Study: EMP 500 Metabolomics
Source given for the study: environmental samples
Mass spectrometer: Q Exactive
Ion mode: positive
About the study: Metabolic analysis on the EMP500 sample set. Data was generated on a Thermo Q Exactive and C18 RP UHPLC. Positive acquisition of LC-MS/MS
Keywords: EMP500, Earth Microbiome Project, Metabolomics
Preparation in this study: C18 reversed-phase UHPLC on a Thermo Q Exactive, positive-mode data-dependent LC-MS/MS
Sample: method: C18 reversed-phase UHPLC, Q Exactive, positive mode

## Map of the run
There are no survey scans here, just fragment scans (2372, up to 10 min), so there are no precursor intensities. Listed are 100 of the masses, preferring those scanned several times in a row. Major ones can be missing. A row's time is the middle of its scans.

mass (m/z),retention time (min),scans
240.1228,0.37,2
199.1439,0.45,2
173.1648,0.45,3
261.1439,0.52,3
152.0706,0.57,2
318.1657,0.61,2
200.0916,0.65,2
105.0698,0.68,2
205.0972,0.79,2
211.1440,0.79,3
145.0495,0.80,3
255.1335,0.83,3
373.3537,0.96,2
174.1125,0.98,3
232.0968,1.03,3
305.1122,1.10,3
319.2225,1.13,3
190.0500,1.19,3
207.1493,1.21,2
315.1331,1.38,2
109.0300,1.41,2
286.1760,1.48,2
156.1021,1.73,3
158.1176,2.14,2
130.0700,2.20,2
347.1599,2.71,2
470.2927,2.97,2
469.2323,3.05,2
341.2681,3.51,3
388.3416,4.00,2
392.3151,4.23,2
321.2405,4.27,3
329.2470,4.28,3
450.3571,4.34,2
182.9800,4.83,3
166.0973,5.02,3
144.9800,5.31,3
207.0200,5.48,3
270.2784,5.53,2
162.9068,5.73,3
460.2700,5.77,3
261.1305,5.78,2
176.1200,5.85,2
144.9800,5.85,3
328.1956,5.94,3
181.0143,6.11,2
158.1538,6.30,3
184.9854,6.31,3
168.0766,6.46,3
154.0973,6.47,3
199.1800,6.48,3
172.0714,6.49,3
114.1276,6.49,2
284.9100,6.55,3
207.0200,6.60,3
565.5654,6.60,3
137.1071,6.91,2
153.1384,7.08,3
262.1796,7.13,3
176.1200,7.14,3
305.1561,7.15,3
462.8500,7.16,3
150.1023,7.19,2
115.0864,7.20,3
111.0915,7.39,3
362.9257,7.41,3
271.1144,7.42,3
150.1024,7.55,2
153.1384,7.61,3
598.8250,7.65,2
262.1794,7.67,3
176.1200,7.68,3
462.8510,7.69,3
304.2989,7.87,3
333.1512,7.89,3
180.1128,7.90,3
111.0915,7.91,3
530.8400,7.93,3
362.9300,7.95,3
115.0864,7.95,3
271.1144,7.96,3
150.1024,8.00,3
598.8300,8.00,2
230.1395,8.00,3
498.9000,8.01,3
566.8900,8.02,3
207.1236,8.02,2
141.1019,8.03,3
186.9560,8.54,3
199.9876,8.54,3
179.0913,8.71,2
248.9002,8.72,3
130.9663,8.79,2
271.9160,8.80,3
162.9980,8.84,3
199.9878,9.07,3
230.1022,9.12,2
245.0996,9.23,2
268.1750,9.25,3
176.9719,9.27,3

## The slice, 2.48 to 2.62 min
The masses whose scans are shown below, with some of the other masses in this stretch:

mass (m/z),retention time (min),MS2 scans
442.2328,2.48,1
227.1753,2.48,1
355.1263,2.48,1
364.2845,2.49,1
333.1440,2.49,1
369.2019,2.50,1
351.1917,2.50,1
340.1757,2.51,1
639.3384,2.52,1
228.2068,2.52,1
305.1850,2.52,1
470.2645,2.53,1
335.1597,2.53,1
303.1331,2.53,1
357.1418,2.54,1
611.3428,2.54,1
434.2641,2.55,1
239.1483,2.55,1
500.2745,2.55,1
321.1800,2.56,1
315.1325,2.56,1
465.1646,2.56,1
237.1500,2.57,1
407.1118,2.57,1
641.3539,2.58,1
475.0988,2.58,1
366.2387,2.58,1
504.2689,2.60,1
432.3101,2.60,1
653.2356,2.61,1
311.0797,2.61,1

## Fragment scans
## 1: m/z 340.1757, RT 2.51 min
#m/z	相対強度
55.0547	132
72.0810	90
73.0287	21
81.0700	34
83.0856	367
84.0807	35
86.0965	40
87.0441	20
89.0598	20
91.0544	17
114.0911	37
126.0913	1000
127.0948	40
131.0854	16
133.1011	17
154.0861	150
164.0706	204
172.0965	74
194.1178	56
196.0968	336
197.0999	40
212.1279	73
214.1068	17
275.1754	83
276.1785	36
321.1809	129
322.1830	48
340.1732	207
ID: Best ion formula, uncertain: C17H26NO6+. This scan alone may not settle the call.

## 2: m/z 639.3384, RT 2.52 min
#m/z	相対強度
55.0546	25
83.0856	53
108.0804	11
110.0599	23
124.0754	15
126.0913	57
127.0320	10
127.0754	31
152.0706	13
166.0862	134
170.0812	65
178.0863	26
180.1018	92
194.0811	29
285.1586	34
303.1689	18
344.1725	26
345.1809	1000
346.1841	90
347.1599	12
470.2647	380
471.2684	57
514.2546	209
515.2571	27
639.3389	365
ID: Peaks explained: 514.2546 C27H36N3O7+, 470.2647 C26H36N3O5+, 345.1809 C19H25N2O4+, 166.0862 C9H12NO2+. C34H47N4O8+; most likely C34H46N4O8 as [M+H]+. No structure assigned.

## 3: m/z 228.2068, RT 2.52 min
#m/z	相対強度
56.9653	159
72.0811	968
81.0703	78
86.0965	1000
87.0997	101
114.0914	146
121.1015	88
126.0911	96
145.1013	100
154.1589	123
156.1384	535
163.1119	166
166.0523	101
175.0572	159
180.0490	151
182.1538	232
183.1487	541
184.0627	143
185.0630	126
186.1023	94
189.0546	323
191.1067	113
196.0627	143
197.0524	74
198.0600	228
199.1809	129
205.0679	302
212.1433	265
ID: Composition C12H26N3O+; not identified further. This scan alone may not settle the call.

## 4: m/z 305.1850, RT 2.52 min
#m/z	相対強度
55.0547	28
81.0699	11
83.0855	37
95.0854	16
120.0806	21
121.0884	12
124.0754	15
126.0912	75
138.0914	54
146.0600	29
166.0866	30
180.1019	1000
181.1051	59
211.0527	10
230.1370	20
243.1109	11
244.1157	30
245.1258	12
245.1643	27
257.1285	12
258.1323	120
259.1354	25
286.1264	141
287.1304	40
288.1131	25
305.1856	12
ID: Composition C17H25N2O3+; not identified further. This scan alone may not settle the call.

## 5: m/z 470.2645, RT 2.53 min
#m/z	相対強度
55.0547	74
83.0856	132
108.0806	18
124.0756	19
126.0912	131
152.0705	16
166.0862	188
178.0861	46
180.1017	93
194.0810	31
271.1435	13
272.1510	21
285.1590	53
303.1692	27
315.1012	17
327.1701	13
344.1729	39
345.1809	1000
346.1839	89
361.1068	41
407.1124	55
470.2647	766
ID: Best ion formula, uncertain: C26H36N3O5+. Possibly formed in the source.

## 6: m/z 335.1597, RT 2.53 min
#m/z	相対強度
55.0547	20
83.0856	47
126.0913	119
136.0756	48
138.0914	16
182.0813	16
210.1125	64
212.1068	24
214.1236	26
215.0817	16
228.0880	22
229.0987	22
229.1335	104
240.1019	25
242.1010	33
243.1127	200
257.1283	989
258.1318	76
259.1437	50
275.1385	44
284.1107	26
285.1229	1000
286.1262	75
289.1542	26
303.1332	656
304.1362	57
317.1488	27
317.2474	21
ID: Fragment formulas: 285.1229 C16H17N2O3+, 257.1283 C15H17N2O2+. C17H23N2O5+; most likely C17H22N2O5 as [M+H]+. No structure assigned.

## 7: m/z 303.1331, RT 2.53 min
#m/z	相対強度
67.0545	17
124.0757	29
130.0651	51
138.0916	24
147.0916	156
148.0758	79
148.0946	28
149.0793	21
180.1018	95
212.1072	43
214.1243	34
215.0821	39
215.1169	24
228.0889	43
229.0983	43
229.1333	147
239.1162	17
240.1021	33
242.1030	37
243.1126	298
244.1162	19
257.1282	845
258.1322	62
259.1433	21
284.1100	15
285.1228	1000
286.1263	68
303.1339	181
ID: Assigned product ions: 285.1228 C16H17N2O3+, 257.1282 C15H17N2O2+, 243.1126 C14H15N2O2+. Composition C16H19N2O4+; not identified further.

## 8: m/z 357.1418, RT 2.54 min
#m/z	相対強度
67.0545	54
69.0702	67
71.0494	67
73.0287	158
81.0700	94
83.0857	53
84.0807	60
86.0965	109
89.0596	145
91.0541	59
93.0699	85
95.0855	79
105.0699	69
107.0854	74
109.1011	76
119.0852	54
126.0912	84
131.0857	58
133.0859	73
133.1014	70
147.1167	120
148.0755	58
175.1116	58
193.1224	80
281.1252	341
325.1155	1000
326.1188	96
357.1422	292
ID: Comes out with scan 6, and the two masses fit one molecule, C17H22N2O5, as [M+H]+ there and [M+Na]+ here. The ion is then C17H22N2NaO5+.

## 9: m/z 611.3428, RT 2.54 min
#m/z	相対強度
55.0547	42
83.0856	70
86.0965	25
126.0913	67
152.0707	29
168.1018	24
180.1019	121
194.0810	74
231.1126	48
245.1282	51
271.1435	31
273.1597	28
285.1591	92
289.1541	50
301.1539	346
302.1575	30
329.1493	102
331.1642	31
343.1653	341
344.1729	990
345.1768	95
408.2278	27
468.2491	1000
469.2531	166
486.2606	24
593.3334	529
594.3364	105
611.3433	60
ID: Fragment formulas: 593.3334 C33H45N4O6+, 468.2491 C26H34N3O5+. C33H47N4O7+; most likely C33H46N4O7 as [M+H]+. No structure assigned.

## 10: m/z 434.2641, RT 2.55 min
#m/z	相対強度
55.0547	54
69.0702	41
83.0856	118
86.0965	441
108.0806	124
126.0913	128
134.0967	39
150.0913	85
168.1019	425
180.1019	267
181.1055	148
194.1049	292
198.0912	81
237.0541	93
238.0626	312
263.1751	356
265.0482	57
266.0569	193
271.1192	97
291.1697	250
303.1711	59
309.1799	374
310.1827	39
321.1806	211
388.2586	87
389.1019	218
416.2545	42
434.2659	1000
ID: Fragment formulas: 309.1799 C16H25N2O4+, 291.1697 C16H23N2O3+, 263.1751 C15H23N2O2+, 180.1019 C10H14NO2+, 168.1019 C9H14NO2+, 86.0965 C5H12N+. Composition C23H36N3O5+; not identified further.

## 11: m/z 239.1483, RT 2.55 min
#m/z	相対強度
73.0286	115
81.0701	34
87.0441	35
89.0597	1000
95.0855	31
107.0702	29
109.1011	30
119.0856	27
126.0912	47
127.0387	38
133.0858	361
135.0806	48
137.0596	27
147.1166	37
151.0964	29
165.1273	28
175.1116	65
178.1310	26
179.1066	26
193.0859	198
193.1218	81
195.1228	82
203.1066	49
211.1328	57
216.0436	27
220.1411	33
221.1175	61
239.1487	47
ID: Fragments: 195.1228 C8H19O5+, 135.0806 C9H11O+, 133.0858 C6H13O3+, 89.0597 C4H9O2+, 73.0286 C3H5O2+. [M+H]+ of C10H22O6; a weak lead is pentaethylene glycol, OCCOCCOCCOCCOCCO or something close to it.
Structure candidates for C10H22O6 [M+H]+, most likely first: 0.47 pentaethylene glycol, OCCOCCOCCOCCOCCO; 0.53 something else

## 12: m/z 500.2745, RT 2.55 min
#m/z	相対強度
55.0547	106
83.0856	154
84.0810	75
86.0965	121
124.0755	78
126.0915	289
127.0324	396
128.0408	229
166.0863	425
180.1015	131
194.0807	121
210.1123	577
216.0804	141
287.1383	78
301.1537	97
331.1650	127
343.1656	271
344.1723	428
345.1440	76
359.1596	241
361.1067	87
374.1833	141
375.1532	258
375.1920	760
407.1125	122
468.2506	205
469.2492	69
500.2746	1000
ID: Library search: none. Ranked ion formulas (unconfirmed): C27H38N3O6+ 0.10. Losses from the precursor: CH4O to 468.2506. Small ions: 86.0965 C5H12N+, 84.0810 C5H10N+, 83.0856 C6H11+, 55.0547 C4H7+. Often a marker: 86.0965 (leucine or isoleucine immonium); isomers are possible.

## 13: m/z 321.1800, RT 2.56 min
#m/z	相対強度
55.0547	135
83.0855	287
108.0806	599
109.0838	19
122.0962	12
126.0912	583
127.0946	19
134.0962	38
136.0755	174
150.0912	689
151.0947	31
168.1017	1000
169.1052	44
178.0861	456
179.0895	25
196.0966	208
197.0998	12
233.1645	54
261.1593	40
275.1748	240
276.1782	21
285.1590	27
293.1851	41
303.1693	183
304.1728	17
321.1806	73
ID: Composition C17H25N2O4+; not identified further.

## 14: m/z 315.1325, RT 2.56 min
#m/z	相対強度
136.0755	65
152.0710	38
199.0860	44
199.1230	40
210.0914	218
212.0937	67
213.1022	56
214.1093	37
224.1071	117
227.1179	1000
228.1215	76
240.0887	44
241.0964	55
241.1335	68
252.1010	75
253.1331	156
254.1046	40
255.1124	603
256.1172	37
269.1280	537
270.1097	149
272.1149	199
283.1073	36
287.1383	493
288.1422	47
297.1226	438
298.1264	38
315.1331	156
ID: Fragments: 255.1124 C15H15N2O2+, 227.1179 C14H15N2O+. C17H19N2O4+; most likely C17H18N2O4 as [M+H]+. No structure assigned.
Structure candidates for C17H18N2O4 [M+H]+, most likely first: 0.18 C=CC1=C(C)C(=O)NC1=Cc1[nH]c(C=O)c(CCC(=O)O)c1C; 0.09 C=CC1=C(C)C(=Cc2[nH]c(C=O)c(CCC(=O)O)c2C)NC1=O; 0.73 something else

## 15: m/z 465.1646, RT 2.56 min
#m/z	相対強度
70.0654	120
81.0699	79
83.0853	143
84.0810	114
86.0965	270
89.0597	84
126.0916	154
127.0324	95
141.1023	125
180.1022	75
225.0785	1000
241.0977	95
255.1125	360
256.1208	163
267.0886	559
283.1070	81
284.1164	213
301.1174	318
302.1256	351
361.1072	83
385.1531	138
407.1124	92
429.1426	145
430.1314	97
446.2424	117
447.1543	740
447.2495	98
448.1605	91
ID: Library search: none. Ranked ion formulas (unconfirmed): C25H25N2O7+ 0.69; C17H29N4O9S+ 0.11. Top candidate: [M+H]+ of C25H24N2O7. If C25H25N2O7+: fragment formulas: 447.1543 C25H23N2O6+, 301.1174 C16H17N2O4+, 255.1125 C15H15N2O2+, 86.0965 C5H12N+. Losses from the precursor: H2O to 447.1543, 2 H2O to 429.1426.

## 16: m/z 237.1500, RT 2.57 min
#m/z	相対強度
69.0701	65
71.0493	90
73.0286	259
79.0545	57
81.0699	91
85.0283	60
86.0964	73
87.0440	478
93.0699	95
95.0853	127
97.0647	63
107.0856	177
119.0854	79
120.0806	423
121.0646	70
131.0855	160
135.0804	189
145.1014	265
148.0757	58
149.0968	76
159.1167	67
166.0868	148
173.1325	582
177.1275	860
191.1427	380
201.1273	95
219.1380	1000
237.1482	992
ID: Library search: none. Formula: undetermined. Small ions: 173.1325 C13H17+, 145.1014 C11H13+, 107.0856 C8H11+, 87.0440 C4H7O2+, 73.0286 C3H5O2+.

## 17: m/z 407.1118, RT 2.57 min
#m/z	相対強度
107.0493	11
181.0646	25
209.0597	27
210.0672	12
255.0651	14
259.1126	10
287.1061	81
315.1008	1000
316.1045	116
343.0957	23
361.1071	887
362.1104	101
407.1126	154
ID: Assigned ions: 361.1071 C22H17O5+, 315.1008 C21H15O3+. C23H19O7+; most likely C23H18O7 as [M+H]+. No structure assigned.

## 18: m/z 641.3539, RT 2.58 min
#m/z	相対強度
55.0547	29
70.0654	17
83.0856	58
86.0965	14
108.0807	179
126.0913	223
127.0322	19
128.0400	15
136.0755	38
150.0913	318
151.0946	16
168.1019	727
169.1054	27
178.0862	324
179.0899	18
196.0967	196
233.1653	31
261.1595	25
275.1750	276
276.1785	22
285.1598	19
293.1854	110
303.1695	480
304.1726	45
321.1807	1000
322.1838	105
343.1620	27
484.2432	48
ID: Best ion formula, uncertain: C34H49N4O8+. This ion alone may not settle the call.

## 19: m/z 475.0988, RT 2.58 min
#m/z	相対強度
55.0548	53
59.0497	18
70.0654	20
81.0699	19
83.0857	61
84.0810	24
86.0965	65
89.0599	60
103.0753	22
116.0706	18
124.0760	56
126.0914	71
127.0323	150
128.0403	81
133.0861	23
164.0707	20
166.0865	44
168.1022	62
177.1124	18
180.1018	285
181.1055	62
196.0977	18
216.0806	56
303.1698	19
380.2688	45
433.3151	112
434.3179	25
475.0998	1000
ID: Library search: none. Formula: undetermined. Small ions: 124.0760 C7H10NO+, 89.0599 C4H9O2+, 86.0965 C5H12N+, 83.0857 C6H11+, 55.0548 C4H7+. Often a marker: 89.0599 (polyethylene glycol unit), 86.0965 (leucine or isoleucine immonium); isomers are possible.

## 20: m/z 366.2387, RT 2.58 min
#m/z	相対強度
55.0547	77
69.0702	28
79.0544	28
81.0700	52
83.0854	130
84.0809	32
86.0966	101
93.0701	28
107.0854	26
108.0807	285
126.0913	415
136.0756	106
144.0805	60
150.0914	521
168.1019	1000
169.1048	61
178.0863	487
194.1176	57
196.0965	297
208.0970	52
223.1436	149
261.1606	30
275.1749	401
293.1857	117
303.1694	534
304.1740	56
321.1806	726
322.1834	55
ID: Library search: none. Ranked ion formulas (unconfirmed): C19H32N3O4+ 0.50. Top candidate: [M+H]+ of C19H31N3O4. If C19H32N3O4+: fragments: 321.1806 C17H25N2O4+, 303.1694 C17H23N2O3+, 168.1019 C9H14NO2+. Losses from the precursor: C2H7N to 321.1806, C3H9NO2 to 275.1749.

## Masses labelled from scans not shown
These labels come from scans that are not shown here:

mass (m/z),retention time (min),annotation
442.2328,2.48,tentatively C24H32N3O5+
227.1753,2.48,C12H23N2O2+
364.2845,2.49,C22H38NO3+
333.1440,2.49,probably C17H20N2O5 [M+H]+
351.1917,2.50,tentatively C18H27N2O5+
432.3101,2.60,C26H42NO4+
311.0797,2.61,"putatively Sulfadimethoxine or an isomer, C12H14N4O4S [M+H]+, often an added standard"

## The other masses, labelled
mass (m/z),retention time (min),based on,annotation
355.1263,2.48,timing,probably [M+Na]+ of the molecule that gives 333.1440 (C17H20N2O5)
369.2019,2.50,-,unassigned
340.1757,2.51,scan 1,tentatively C17H26NO6+
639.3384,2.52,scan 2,probably C34H46N4O8 [M+H]+
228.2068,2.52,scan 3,probably C12H26N3O+
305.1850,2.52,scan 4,probably C17H25N2O3+
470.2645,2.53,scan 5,tentatively C26H36N3O5+
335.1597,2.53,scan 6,probably C17H22N2O5 [M+H]+
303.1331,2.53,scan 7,C16H19N2O4+
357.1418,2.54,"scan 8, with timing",probably [M+Na]+ of the molecule that gives 335.1597 (C17H22N2O5)
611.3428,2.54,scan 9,probably C33H46N4O7 [M+H]+
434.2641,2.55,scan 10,C23H36N3O5+
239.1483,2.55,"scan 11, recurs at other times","tentatively pentaethylene glycol or an isomer, C10H22O6 [M+H]+, usually a lab contaminant (perhaps background, or a peak's tail)"
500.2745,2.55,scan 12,unassigned
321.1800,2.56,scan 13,C17H25N2O4+
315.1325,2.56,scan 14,probably C17H18N2O4 [M+H]+
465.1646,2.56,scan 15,unassigned
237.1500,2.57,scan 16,unassigned
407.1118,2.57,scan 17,probably C23H18O7 [M+H]+
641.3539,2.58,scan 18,tentatively C34H49N4O8+
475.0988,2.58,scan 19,unassigned
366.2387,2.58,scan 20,unassigned
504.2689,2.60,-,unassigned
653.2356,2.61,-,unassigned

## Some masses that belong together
- At 2.49 min, 2 masses probably come from one molecule, C17H20N2O5: 333.1440 [M+H]+ and 355.1263 [M+Na]+.
- At 2.53 min, 2 masses probably come from one molecule, C17H22N2O5: 335.1597 [M+H]+ and 357.1418 [M+Na]+.